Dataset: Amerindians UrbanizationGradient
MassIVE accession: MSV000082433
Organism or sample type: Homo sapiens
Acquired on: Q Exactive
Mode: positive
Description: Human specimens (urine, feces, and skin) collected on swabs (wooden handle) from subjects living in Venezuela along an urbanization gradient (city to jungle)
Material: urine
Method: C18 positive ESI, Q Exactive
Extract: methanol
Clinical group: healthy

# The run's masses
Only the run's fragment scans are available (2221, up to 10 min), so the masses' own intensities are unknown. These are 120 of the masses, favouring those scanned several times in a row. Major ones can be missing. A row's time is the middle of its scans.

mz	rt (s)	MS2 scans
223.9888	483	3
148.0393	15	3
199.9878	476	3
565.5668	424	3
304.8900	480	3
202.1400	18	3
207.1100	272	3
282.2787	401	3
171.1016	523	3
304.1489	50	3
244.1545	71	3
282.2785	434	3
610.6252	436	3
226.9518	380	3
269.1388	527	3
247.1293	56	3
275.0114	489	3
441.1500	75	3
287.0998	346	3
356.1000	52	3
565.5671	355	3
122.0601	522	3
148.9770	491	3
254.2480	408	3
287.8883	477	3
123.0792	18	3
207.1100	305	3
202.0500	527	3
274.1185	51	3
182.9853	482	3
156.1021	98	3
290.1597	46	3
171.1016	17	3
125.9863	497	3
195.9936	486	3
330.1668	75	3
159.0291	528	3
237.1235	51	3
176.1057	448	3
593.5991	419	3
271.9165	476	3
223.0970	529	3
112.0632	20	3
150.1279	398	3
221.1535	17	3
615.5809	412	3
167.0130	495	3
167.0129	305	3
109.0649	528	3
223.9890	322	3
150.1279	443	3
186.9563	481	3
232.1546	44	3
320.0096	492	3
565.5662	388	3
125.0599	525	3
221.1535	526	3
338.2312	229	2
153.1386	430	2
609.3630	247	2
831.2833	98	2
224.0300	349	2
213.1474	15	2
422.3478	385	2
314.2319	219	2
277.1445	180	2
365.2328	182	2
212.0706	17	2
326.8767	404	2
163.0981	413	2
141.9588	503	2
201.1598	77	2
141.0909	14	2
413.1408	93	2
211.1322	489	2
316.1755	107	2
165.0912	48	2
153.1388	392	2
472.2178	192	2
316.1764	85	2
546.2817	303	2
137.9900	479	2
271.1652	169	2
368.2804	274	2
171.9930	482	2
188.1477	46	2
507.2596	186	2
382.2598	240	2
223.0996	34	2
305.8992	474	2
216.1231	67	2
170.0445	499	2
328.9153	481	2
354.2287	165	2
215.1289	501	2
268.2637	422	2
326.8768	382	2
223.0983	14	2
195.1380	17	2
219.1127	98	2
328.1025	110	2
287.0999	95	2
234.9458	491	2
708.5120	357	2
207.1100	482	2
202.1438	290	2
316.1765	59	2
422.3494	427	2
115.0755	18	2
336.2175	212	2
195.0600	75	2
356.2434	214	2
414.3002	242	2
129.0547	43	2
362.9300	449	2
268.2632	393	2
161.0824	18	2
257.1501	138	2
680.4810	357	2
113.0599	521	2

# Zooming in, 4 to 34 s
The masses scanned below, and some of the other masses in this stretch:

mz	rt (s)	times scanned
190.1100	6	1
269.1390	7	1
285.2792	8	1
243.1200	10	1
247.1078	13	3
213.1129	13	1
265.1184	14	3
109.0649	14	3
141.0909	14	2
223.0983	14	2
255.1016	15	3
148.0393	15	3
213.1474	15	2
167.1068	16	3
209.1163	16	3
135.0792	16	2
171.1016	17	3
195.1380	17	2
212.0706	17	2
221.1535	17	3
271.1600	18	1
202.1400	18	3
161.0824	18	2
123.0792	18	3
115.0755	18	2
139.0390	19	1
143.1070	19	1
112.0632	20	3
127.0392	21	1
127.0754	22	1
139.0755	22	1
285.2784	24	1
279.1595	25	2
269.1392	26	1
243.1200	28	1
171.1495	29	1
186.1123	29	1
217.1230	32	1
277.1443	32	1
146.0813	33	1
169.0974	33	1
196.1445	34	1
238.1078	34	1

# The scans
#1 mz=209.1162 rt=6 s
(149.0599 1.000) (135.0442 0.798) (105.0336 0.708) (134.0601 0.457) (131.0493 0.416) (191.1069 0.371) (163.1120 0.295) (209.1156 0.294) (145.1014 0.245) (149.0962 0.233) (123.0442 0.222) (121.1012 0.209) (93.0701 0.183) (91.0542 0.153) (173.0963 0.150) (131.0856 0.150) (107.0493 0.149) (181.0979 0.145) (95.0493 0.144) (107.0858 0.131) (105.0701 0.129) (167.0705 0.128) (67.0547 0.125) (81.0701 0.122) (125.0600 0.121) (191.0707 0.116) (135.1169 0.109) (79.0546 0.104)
Composition C12H17O3+; not identified further. Confidence 0.92.
Fragment ions: m/z 209.1156 C12H17O3+ (precursor); m/z 191.1069 C12H15O2+ (H2O lost); m/z 173.0963 C12H13O+ (2 H2O lost); m/z 167.0705 C9H11O3+ (C3H6 lost); m/z 163.1120 C11H15O+ (CH2O2 lost); m/z 149.0962 C10H13O+ (C2H4O2 lost); m/z 149.0599 C9H9O2+ (C3H8O lost); m/z 145.1014 C11H13+ (CH2O2 + H2O lost); m/z 135.1169 C10H15+ (C2H2O3 lost); m/z 135.0442 C8H7O2+ (C4H10O lost); m/z 131.0856 C10H11+ (C2H6O3 lost); m/z 131.0493 C9H7O+; m/z 125.0600 C7H9O2+ (C5H8O lost); m/z 123.0442 C7H7O2+ (C5H10O lost); m/z 121.1012 C9H13+ (C3H4O3 lost); m/z 107.0858 C8H11+; m/z 107.0493 C7H7O+; m/z 105.0701 C8H9+; m/z 105.0336 C7H5O+; m/z 95.0493 C6H7O+; m/z 93.0701 C7H9+; m/z 91.0542 C7H7+; m/z 81.0701 C6H9+; m/z 79.0546 C6H7+; m/z 67.0547 C5H7+

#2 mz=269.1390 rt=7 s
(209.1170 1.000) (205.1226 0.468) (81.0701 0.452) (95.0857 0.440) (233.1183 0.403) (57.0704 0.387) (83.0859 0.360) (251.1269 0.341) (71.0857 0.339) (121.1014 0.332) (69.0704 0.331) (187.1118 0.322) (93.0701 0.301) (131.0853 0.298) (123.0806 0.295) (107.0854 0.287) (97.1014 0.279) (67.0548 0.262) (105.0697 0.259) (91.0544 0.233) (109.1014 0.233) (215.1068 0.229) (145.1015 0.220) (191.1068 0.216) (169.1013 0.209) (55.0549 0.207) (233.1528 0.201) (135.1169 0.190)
Composition C14H21O5+; not identified further. Confidence 0.91.
Fragment ions: m/z 251.1269 C14H19O4+ (H2O lost); m/z 233.1183 C14H17O3+ (2 H2O lost); m/z 215.1068 C14H15O2+ (3 H2O lost); m/z 209.1170 C12H17O3+ (C2H4O2 lost); m/z 205.1226 C13H17O2+ (CH2O2 + H2O lost); m/z 191.1068 C12H15O2+ (C2H6O3 lost); m/z 187.1118 C13H15O+; m/z 169.1013 C13H13+; m/z 145.1015 C11H13+; m/z 135.1169 C10H15+; m/z 131.0853 C10H11+; m/z 123.0806 C8H11O+; m/z 121.1014 C9H13+; m/z 109.1014 C8H13+; m/z 107.0854 C8H11+; m/z 105.0697 C8H9+; m/z 97.1014 C7H13+; m/z 95.0857 C7H11+; m/z 93.0701 C7H9+; m/z 91.0544 C7H7+; m/z 83.0859 C6H11+; m/z 81.0701 C6H9+; m/z 71.0857 C5H11+; m/z 69.0704 C5H9+; m/z 67.0548 C5H7+; m/z 57.0704 C4H9+; m/z 55.0549 C4H7+

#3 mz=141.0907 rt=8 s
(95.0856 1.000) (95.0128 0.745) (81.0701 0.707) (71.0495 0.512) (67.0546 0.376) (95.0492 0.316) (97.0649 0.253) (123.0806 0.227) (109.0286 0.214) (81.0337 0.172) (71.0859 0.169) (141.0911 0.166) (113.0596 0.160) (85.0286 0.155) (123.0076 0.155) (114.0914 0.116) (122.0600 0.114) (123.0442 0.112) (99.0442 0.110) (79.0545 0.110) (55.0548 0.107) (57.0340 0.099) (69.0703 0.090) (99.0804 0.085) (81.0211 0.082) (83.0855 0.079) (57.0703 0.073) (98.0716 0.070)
Composition C8H13O2+; not identified further. Confidence 0.99.
Fragment ions: m/z 141.0911 C8H13O2+ (precursor); m/z 123.0806 C8H11O+ (H2O lost); m/z 113.0596 C6H9O2+ (C2H4 lost); m/z 99.0804 C6H11O+ (C2H2O lost); m/z 99.0442 C5H7O2+ (C3H6 lost); m/z 97.0649 C6H9O+ (C2H4O lost); m/z 95.0856 C7H11+ (CH2O2 lost); m/z 95.0492 C6H7O+ (C2H6O lost); m/z 85.0286 C4H5O2+ (C4H8 lost); m/z 83.0855 C6H11+ (C2H2O2 lost); m/z 81.0701 C6H9+ (C2H4O2 lost); m/z 81.0337 C5H5O+ (C3H8O lost); m/z 79.0545 C6H7+ (C2H6O2 lost); m/z 71.0859 C5H11+ (C3H2O2 lost); m/z 71.0495 C4H7O+ (C4H6O lost); m/z 69.0703 C5H9+ (C3H4O2 lost); m/z 67.0546 C5H7+ (C3H6O2 lost); m/z 57.0703 C4H9+ (C4H4O2 lost); m/z 57.0340 C3H5O+ (C5H8O lost); m/z 55.0548 C4H7+ (C4H6O2 lost)

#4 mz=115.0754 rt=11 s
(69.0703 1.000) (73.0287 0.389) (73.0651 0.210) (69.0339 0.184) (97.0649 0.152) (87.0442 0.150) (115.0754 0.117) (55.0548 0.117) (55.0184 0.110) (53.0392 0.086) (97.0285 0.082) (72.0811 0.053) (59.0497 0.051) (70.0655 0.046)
Ion C6H11O2+, likely [M+H]+ of C6H10O2; structure open. Confidence 0.98.
Fragment ions: m/z 115.0754 C6H11O2+ (precursor); m/z 97.0649 C6H9O+ (H2O lost); m/z 87.0442 C4H7O2+ (C2H4 lost); m/z 73.0651 C4H9O+ (C2H2O lost); m/z 73.0287 C3H5O2+ (C3H6 lost); m/z 69.0703 C5H9+ (CH2O2 lost); m/z 69.0339 C4H5O+ (C2H6O lost); m/z 59.0497 C3H7O+ (C3H4O lost); m/z 55.0548 C4H7+ (C2H4O2 lost); m/z 55.0184 C3H3O+ (C3H8O lost); m/z 53.0392 C4H5+ (C2H6O2 lost)
Chance of each structure for C6H10O2 [M+H]+: 4-Methyl-2-pentenoic acid, CC(C)C=CC(=O)O, p=5%; 2-Hexenoic acid, CCCC=CC(=O)O, p=4%; 5-Hexanolide, CC1CCCC(=O)O1, p=4%; not listed, p=87%

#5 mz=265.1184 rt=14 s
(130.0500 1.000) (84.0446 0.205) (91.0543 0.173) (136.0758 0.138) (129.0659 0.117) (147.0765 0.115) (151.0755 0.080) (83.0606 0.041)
Neutral formula C13H16N2O4 ([M+H]+); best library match Phenylacetylglutamine, SMILES NC(=O)CCC(NC(=O)Cc1ccccc1)C(=O)O.
Fragment ions: m/z 147.0765 C5H11N2O3+; m/z 136.0758 C8H10NO+; m/z 130.0500 C5H8NO3+; m/z 129.0659 C5H9N2O2+; m/z 91.0543 C7H7+ benzyl/tropylium; m/z 84.0446 C4H6NO+; m/z 83.0606 C4H7N2+

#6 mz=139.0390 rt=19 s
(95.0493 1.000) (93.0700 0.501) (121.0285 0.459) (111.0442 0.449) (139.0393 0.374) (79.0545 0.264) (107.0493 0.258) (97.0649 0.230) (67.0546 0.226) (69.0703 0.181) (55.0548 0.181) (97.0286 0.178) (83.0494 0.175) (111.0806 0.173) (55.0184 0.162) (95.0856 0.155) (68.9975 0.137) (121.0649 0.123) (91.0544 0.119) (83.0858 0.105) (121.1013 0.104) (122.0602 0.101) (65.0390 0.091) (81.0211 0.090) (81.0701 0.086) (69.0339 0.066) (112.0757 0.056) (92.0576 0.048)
Composition C7H7O3+; not identified further. Confidence 0.99.
Fragment ions: m/z 139.0393 C7H7O3+ (precursor); m/z 121.0285 C7H5O2+ (H2O lost); m/z 111.0442 C6H7O2+ (CO lost); m/z 97.0286 C5H5O2+ (C2H2O lost); m/z 95.0493 C6H7O+ (CO2 lost); m/z 83.0494 C5H7O+ (C2O2 lost); m/z 69.0339 C4H5O+ (C3H2O2 lost); m/z 68.9975 C3HO2+ (C4H6O lost); m/z 67.0546 C5H7+ (C2O3 lost); m/z 65.0390 C5H5+ (C2H2O3 lost); m/z 55.0548 C4H7+ (C3O3 lost); m/z 55.0184 C3H3O+ (C4H4O2 lost)

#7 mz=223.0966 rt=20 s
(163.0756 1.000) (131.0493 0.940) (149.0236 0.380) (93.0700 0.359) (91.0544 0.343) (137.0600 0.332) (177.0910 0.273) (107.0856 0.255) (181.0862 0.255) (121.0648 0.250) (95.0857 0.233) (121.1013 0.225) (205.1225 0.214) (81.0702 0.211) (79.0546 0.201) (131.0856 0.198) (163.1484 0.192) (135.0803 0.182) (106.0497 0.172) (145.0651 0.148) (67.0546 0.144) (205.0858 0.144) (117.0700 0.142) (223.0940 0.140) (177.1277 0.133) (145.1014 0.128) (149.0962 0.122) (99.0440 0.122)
Ion C12H15O4+, likely [M+H]+ of C12H14O4; structure open. Confidence 0.88.
Fragment ions: m/z 205.0858 C12H13O3+ (H2O lost); m/z 181.0862 C10H13O3+ (C2H2O lost); m/z 177.0910 C11H13O2+ (CH2O2 lost); m/z 163.0756 C10H11O2+ (C2H4O2 lost); m/z 149.0962 C10H13O+ (C2H2O3 lost); m/z 149.0236 C8H5O3+ (C4H10O lost); m/z 145.1014 C11H13+ (CH2O4 lost); m/z 145.0651 C10H9O+ (C2H6O3 lost); m/z 137.0600 C8H9O2+ (C4H6O2 lost); m/z 135.0803 C9H11O+ (C3H4O3 lost); m/z 131.0856 C10H11+ (C2H4O4 lost); m/z 131.0493 C9H7O+ (C3H8O3 lost); m/z 121.1013 C9H13+; m/z 121.0648 C8H9O+; m/z 117.0700 C9H9+; m/z 107.0856 C8H11+; m/z 99.0440 C5H7O2+; m/z 95.0857 C7H11+; m/z 93.0700 C7H9+; m/z 91.0544 C7H7+; m/z 81.0702 C6H9+; m/z 79.0546 C6H7+; m/z 67.0546 C5H7+
Chance of each structure for C12H14O4 [M+H]+: coniferyl acetate, COc1cc(C=CCOC(C)=O)ccc1O, p=11%; not listed, p=89%

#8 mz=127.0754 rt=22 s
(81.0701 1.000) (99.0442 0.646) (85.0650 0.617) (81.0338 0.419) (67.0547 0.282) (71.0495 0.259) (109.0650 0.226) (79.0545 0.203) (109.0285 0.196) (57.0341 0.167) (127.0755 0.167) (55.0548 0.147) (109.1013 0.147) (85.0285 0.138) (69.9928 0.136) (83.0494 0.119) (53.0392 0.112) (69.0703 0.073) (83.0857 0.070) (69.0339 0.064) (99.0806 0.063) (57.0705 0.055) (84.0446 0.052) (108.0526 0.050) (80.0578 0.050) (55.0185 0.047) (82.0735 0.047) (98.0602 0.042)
Composition C7H11O2+; not identified further. Confidence 1.00.
Fragment ions: m/z 127.0755 C7H11O2+ (precursor); m/z 109.0650 C7H9O+ (H2O lost); m/z 99.0806 C6H11O+ (CO lost); m/z 99.0442 C5H7O2+ (C2H4 lost); m/z 85.0650 C5H9O+ (C2H2O lost); m/z 85.0285 C4H5O2+ (C3H6 lost); m/z 83.0857 C6H11+ (CO2 lost); m/z 83.0494 C5H7O+ (C2H4O lost); m/z 81.0701 C6H9+ (CH2O2 lost); m/z 81.0338 C5H5O+ (C2H6O lost); m/z 79.0545 C6H7+ (CH4O2 lost); m/z 71.0495 C4H7O+ (C3H4O lost); m/z 69.0703 C5H9+ (C2H2O2 lost); m/z 69.0339 C4H5O+ (C3H6O lost); m/z 67.0547 C5H7+ (C2H4O2 lost); m/z 57.0705 C4H9+ (C3H2O2 lost); m/z 57.0341 C3H5O+ (C4H6O lost); m/z 55.0548 C4H7+ (C3H4O2 lost); m/z 55.0185 C3H3O+ (C4H8O lost); m/z 53.0392 C4H5+ (C3H6O2 lost)

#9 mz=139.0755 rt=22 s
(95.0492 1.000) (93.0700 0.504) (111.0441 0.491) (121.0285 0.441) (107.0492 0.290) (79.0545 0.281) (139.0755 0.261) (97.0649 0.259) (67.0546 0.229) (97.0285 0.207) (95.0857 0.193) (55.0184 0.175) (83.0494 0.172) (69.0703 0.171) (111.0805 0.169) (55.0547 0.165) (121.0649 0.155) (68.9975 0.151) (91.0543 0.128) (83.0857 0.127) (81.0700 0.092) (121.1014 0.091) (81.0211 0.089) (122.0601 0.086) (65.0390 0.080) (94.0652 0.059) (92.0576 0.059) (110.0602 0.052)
Ion C8H11O2+, likely [M+H]+ of C8H10O2; structure open. Confidence 0.89.
Fragment ions: m/z 139.0755 C8H11O2+ (precursor); m/z 121.0649 C8H9O+ (H2O lost); m/z 111.0805 C7H11O+ (CO lost); m/z 111.0441 C6H7O2+ (C2H4 lost); m/z 107.0492 C7H7O+ (CH4O lost); m/z 97.0649 C6H9O+ (C2H2O lost); m/z 97.0285 C5H5O2+ (C3H6 lost); m/z 95.0857 C7H11+ (CO2 lost); m/z 95.0492 C6H7O+ (C2H4O lost); m/z 93.0700 C7H9+ (CH2O2 lost); m/z 91.0543 C7H7+ (CH4O2 lost); m/z 83.0857 C6H11+ (C2O2 lost); m/z 83.0494 C5H7O+ (C3H4O lost); m/z 81.0700 C6H9+ (C2H2O2 lost); m/z 79.0545 C6H7+ (C2H4O2 lost); m/z 69.0703 C5H9+ (C3H2O2 lost); m/z 68.9975 C3HO2+ (C5H10 lost); m/z 67.0546 C5H7+ (C3H4O2 lost); m/z 65.0390 C5H5+ (C3H6O2 lost); m/z 55.0547 C4H7+ (C4H4O2 lost); m/z 55.0184 C3H3O+ (C5H8O lost)

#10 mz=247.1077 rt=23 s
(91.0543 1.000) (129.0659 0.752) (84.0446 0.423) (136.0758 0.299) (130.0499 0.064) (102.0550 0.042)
Neutral formula C13H14N2O3 ([M+H]+); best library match Antineoplaston A10, SMILES O=C1CCC(NC(=O)Cc2ccccc2)C(=O)N1.
Fragment ions: m/z 136.0758 C8H10NO+; m/z 129.0659 C5H9N2O2+; m/z 91.0543 C7H7+ benzyl/tropylium; m/z 84.0446 C4H6NO+

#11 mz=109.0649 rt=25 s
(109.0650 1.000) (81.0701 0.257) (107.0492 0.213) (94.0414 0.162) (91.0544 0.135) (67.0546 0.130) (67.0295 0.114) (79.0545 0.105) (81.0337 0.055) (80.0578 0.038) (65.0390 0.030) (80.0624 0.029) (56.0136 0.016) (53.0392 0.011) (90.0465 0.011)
Composition C7H9O+; not identified further. Confidence 1.00.
Fragment ions: m/z 109.0650 C7H9O+ (precursor); m/z 94.0414 C6H6O+•; m/z 91.0544 C7H7+ (H2O lost); m/z 81.0701 C6H9+ (CO lost); m/z 81.0337 C5H5O+ (C2H4 lost); m/z 79.0545 C6H7+ (CH2O lost); m/z 67.0546 C5H7+ (C2H2O lost); m/z 65.0390 C5H5+ (C2H4O lost); m/z 53.0392 C4H5+ (C3H4O lost)

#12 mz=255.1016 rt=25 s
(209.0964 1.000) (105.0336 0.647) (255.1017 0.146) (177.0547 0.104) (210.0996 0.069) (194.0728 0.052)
[M+H]+ of Ketoprofen (C16H14O3); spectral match. CC(C(=O)O)c1cccc(C(=O)c2ccccc2)c1.
Fragment ions: m/z 255.1017 C16H15O3+ (precursor); m/z 209.0964 C15H13O+ (CH2O2 lost); m/z 177.0547 C10H9O3+ (C6H6 lost); m/z 105.0336 C7H5O+ benzoyl

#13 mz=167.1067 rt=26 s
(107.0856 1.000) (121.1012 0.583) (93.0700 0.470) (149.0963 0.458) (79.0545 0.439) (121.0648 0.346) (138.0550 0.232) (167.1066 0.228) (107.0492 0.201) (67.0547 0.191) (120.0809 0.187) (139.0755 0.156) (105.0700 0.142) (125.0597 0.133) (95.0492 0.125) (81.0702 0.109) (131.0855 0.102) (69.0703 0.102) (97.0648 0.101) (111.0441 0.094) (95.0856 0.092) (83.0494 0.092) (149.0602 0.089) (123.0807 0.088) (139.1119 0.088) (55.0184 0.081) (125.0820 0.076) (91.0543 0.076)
Level 4: C10H15O2+.
Fragment ions: m/z 167.1066 C10H15O2+ (precursor); m/z 149.0963 C10H13O+ (H2O lost); m/z 139.1119 C9H15O+ (CO lost); m/z 139.0755 C8H11O2+ (C2H4 lost); m/z 131.0855 C10H11+ (2 H2O lost); m/z 125.0597 C7H9O2+ (C3H6 lost); m/z 123.0807 C8H11O+ (C2H4O lost); m/z 121.1012 C9H13+ (CH2O2 lost); m/z 121.0648 C8H9O+ (C2H6O lost); m/z 111.0441 C6H7O2+ (C4H8 lost); m/z 107.0856 C8H11+ (C2H4O2 lost); m/z 107.0492 C7H7O+ (C3H8O lost); m/z 105.0700 C8H9+ (C2H6O2 lost); m/z 97.0648 C6H9O+ (C4H6O lost); m/z 95.0856 C7H11+ (C3H4O2 lost); m/z 95.0492 C6H7O+ (C4H8O lost); m/z 93.0700 C7H9+ (C3H6O2 lost); m/z 91.0543 C7H7+ (C3H8O2 lost); m/z 83.0494 C5H7O+ (C5H8O lost); m/z 81.0702 C6H9+ (C4H6O2 lost); m/z 79.0545 C6H7+ (C4H8O2 lost); m/z 69.0703 C5H9+ (C5H6O2 lost); m/z 67.0547 C5H7+; m/z 55.0184 C3H3O+

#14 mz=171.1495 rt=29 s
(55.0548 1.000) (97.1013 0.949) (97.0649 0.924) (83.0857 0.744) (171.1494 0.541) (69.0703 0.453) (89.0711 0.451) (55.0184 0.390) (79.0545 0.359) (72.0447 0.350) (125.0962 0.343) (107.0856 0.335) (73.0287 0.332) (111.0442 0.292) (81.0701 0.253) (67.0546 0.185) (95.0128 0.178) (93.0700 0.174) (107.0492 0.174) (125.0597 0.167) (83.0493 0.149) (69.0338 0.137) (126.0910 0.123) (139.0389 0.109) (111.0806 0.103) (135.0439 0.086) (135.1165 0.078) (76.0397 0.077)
Composition C9H19N2O+; not identified further. Confidence 0.99.
Fragment ions: m/z 171.1494 C9H19N2O+ (precursor); m/z 126.0910 C7H12NO+ (C2H7N lost); m/z 125.0962 C8H13O+ (CH6N2 lost); m/z 111.0806 C7H11O+ (C2H8N2 lost); m/z 107.0856 C8H11+; m/z 97.1013 C7H13+ (C2H6N2O lost); m/z 97.0649 C6H9O+ (C3H10N2 lost); m/z 93.0700 C7H9+; m/z 89.0711 C3H9N2O+ (C6H10 lost); m/z 83.0857 C6H11+ (C3H8N2O lost); m/z 83.0493 C5H7O+ (C4H12N2 lost); m/z 81.0701 C6H9+ (C3H10N2O lost); m/z 79.0545 C6H7+; m/z 72.0447 C3H6NO+ (C6H13N lost); m/z 69.0703 C5H9+; m/z 69.0338 C4H5O+; m/z 67.0546 C5H7+; m/z 55.0548 C4H7+; m/z 55.0184 C3H3O+

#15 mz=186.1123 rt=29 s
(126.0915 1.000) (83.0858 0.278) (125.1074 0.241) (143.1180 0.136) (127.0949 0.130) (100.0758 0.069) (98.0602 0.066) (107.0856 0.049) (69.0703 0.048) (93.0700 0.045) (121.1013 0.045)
Composition C9H16NO3+; not identified further. Confidence 0.99.
Fragment ions: m/z 126.0915 C7H12NO+ (C2H4O2 lost); m/z 107.0856 C8H11+ (CH5NO3 lost); m/z 100.0758 C5H10NO+ (C4H6O2 lost); m/z 98.0602 C5H8NO+ (C4H8O2 lost); m/z 93.0700 C7H9+ (C2H7NO3 lost); m/z 83.0858 C6H11+; m/z 69.0703 C5H9+

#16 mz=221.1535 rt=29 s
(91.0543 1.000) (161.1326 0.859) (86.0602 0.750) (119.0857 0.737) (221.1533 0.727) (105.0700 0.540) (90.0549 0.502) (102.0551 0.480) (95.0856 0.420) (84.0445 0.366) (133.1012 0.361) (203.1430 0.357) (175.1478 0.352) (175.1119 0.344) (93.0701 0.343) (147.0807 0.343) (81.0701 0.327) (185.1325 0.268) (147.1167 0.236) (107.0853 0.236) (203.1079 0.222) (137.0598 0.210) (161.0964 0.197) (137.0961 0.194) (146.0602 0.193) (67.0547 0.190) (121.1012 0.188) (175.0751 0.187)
Composition C14H21O2+; not identified further. Confidence 1.00.
Fragment ions: m/z 221.1533 C14H21O2+ (precursor); m/z 203.1430 C14H19O+ (H2O lost); m/z 185.1325 C14H17+ (2 H2O lost); m/z 175.1478 C13H19+ (CH2O2 lost); m/z 175.1119 C12H15O+ (C2H6O lost); m/z 161.1326 C12H17+ (C2H4O2 lost); m/z 161.0964 C11H13O+ (C3H8O lost); m/z 147.1167 C11H15+ (C3H6O2 lost); m/z 147.0807 C10H11O+ (C4H10O lost); m/z 137.0961 C9H13O+ (C5H8O lost); m/z 137.0598 C8H9O2+ (C6H12 lost); m/z 133.1012 C10H13+ (C4H8O2 lost); m/z 121.1012 C9H13+; m/z 119.0857 C9H11+; m/z 107.0853 C8H11+; m/z 105.0700 C8H9+; m/z 95.0856 C7H11+; m/z 93.0701 C7H9+; m/z 91.0543 C7H7+; m/z 81.0701 C6H9+; m/z 67.0547 C5H7+

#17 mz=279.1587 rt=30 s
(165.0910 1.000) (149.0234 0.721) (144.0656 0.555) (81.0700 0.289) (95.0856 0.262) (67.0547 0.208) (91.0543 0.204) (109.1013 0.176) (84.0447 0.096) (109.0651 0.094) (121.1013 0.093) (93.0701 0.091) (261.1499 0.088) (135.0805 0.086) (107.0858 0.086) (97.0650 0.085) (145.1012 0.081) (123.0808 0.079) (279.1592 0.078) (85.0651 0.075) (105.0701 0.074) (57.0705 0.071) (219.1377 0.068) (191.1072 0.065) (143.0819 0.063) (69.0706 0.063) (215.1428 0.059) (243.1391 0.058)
Ion C16H23O4+, likely [M+H]+ of C16H22O4; structure open. Confidence 0.94.
Fragment ions: m/z 279.1592 C16H23O4+ (precursor); m/z 261.1499 C16H21O3+ (H2O lost); m/z 243.1391 C16H19O2+ (2 H2O lost); m/z 219.1377 C14H19O2+ (C2H4O2 lost); m/z 215.1428 C15H19O+ (CH2O2 + H2O lost); m/z 191.1072 C12H15O2+ (C4H8O2 lost); m/z 165.0910 C10H13O2+; m/z 149.0234 C8H5O3+; m/z 145.1012 C11H13+; m/z 135.0805 C9H11O+; m/z 123.0808 C8H11O+; m/z 121.1013 C9H13+; m/z 109.1013 C8H13+; m/z 109.0651 C7H9O+; m/z 107.0858 C8H11+; m/z 105.0701 C8H9+; m/z 97.0650 C6H9O+; m/z 95.0856 C7H11+; m/z 93.0701 C7H9+; m/z 91.0543 C7H7+; m/z 85.0651 C5H9O+; m/z 81.0700 C6H9+; m/z 69.0706 C5H9+; m/z 67.0547 C5H7+; m/z 57.0705 C4H9+
Chance of each structure for C16H22O4 [M+H]+: alpha-Cehc, Cc1c(C)c2c(c(C)c1O)CCC(C)(CCC(=O)O)O2, p=13%; alpha-tocopheronolactone, Cc1c(C)c(O)c(CCC2(C)CCC(=O)O2)c(C)c1O, p=13%; not listed, p=74%

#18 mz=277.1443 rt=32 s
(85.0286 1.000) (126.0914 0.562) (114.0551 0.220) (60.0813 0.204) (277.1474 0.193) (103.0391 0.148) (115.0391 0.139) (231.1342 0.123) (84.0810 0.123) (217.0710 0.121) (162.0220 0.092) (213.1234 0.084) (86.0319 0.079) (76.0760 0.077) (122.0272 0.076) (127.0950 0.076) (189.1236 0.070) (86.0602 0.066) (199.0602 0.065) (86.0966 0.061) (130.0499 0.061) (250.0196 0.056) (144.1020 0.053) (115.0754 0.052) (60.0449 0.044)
Fragments with one fitting formula: 144.1020 C7H14NO2+, 126.0914 C7H12NO+, 115.0754 C6H11O2+, 115.0391 C5H7O3+, 114.0551 C5H8NO2+, 103.0391 C4H7O3+, 86.0966 C5H12N+, 86.0602 C4H8NO+, 85.0286 C4H5O2+, 84.0810 C5H10N+, 76.0760 C3H10NO+, 60.0813 C3H10N+. Commonly read as 85.0286 (the acylcarnitine marker), though other structures fit. No confident formula. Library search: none.

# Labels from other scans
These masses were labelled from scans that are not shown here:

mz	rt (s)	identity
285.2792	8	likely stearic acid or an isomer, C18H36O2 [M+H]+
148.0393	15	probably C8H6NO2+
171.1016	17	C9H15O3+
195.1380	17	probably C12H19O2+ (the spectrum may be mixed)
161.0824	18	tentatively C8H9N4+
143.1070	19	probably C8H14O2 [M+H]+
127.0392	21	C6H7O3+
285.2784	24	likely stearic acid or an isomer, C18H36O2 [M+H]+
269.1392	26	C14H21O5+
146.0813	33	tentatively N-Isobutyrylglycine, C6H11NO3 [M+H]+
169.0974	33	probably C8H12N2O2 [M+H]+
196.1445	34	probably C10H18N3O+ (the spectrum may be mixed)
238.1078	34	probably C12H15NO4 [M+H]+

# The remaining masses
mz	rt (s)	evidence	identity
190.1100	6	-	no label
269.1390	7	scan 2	C14H21O5+
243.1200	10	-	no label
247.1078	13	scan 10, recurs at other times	putatively Antineoplaston A10, C13H14N2O3 [M+H]+ (perhaps background, or a peak's tail)
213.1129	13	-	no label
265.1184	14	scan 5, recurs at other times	putatively Phenylacetylglutamine, C13H16N2O4 [M+H]+ (perhaps background, or a peak's tail)
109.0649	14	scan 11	C7H9O+
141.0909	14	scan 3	C8H13O2+
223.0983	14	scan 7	probably C12H14O4 [M+H]+
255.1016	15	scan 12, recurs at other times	putatively Ketoprofen, C16H14O3 [M+H]+ (perhaps background, or a peak's tail)
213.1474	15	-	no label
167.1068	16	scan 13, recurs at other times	C10H15O2+ (perhaps background, or a peak's tail)
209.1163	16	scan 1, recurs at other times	C12H17O3+ (perhaps background, or a peak's tail)
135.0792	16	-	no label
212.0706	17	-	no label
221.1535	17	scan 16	C14H21O2+
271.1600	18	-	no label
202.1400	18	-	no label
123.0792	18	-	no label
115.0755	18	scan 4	probably C6H10O2 [M+H]+
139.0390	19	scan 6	C7H7O3+
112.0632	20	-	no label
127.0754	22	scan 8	C7H11O2+
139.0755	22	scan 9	probably C8H10O2 [M+H]+
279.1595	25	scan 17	probably C16H22O4 [M+H]+
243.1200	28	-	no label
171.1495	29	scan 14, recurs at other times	C9H19N2O+ (perhaps background, or a peak's tail)
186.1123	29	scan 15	C9H16NO3+
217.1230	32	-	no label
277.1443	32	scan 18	no label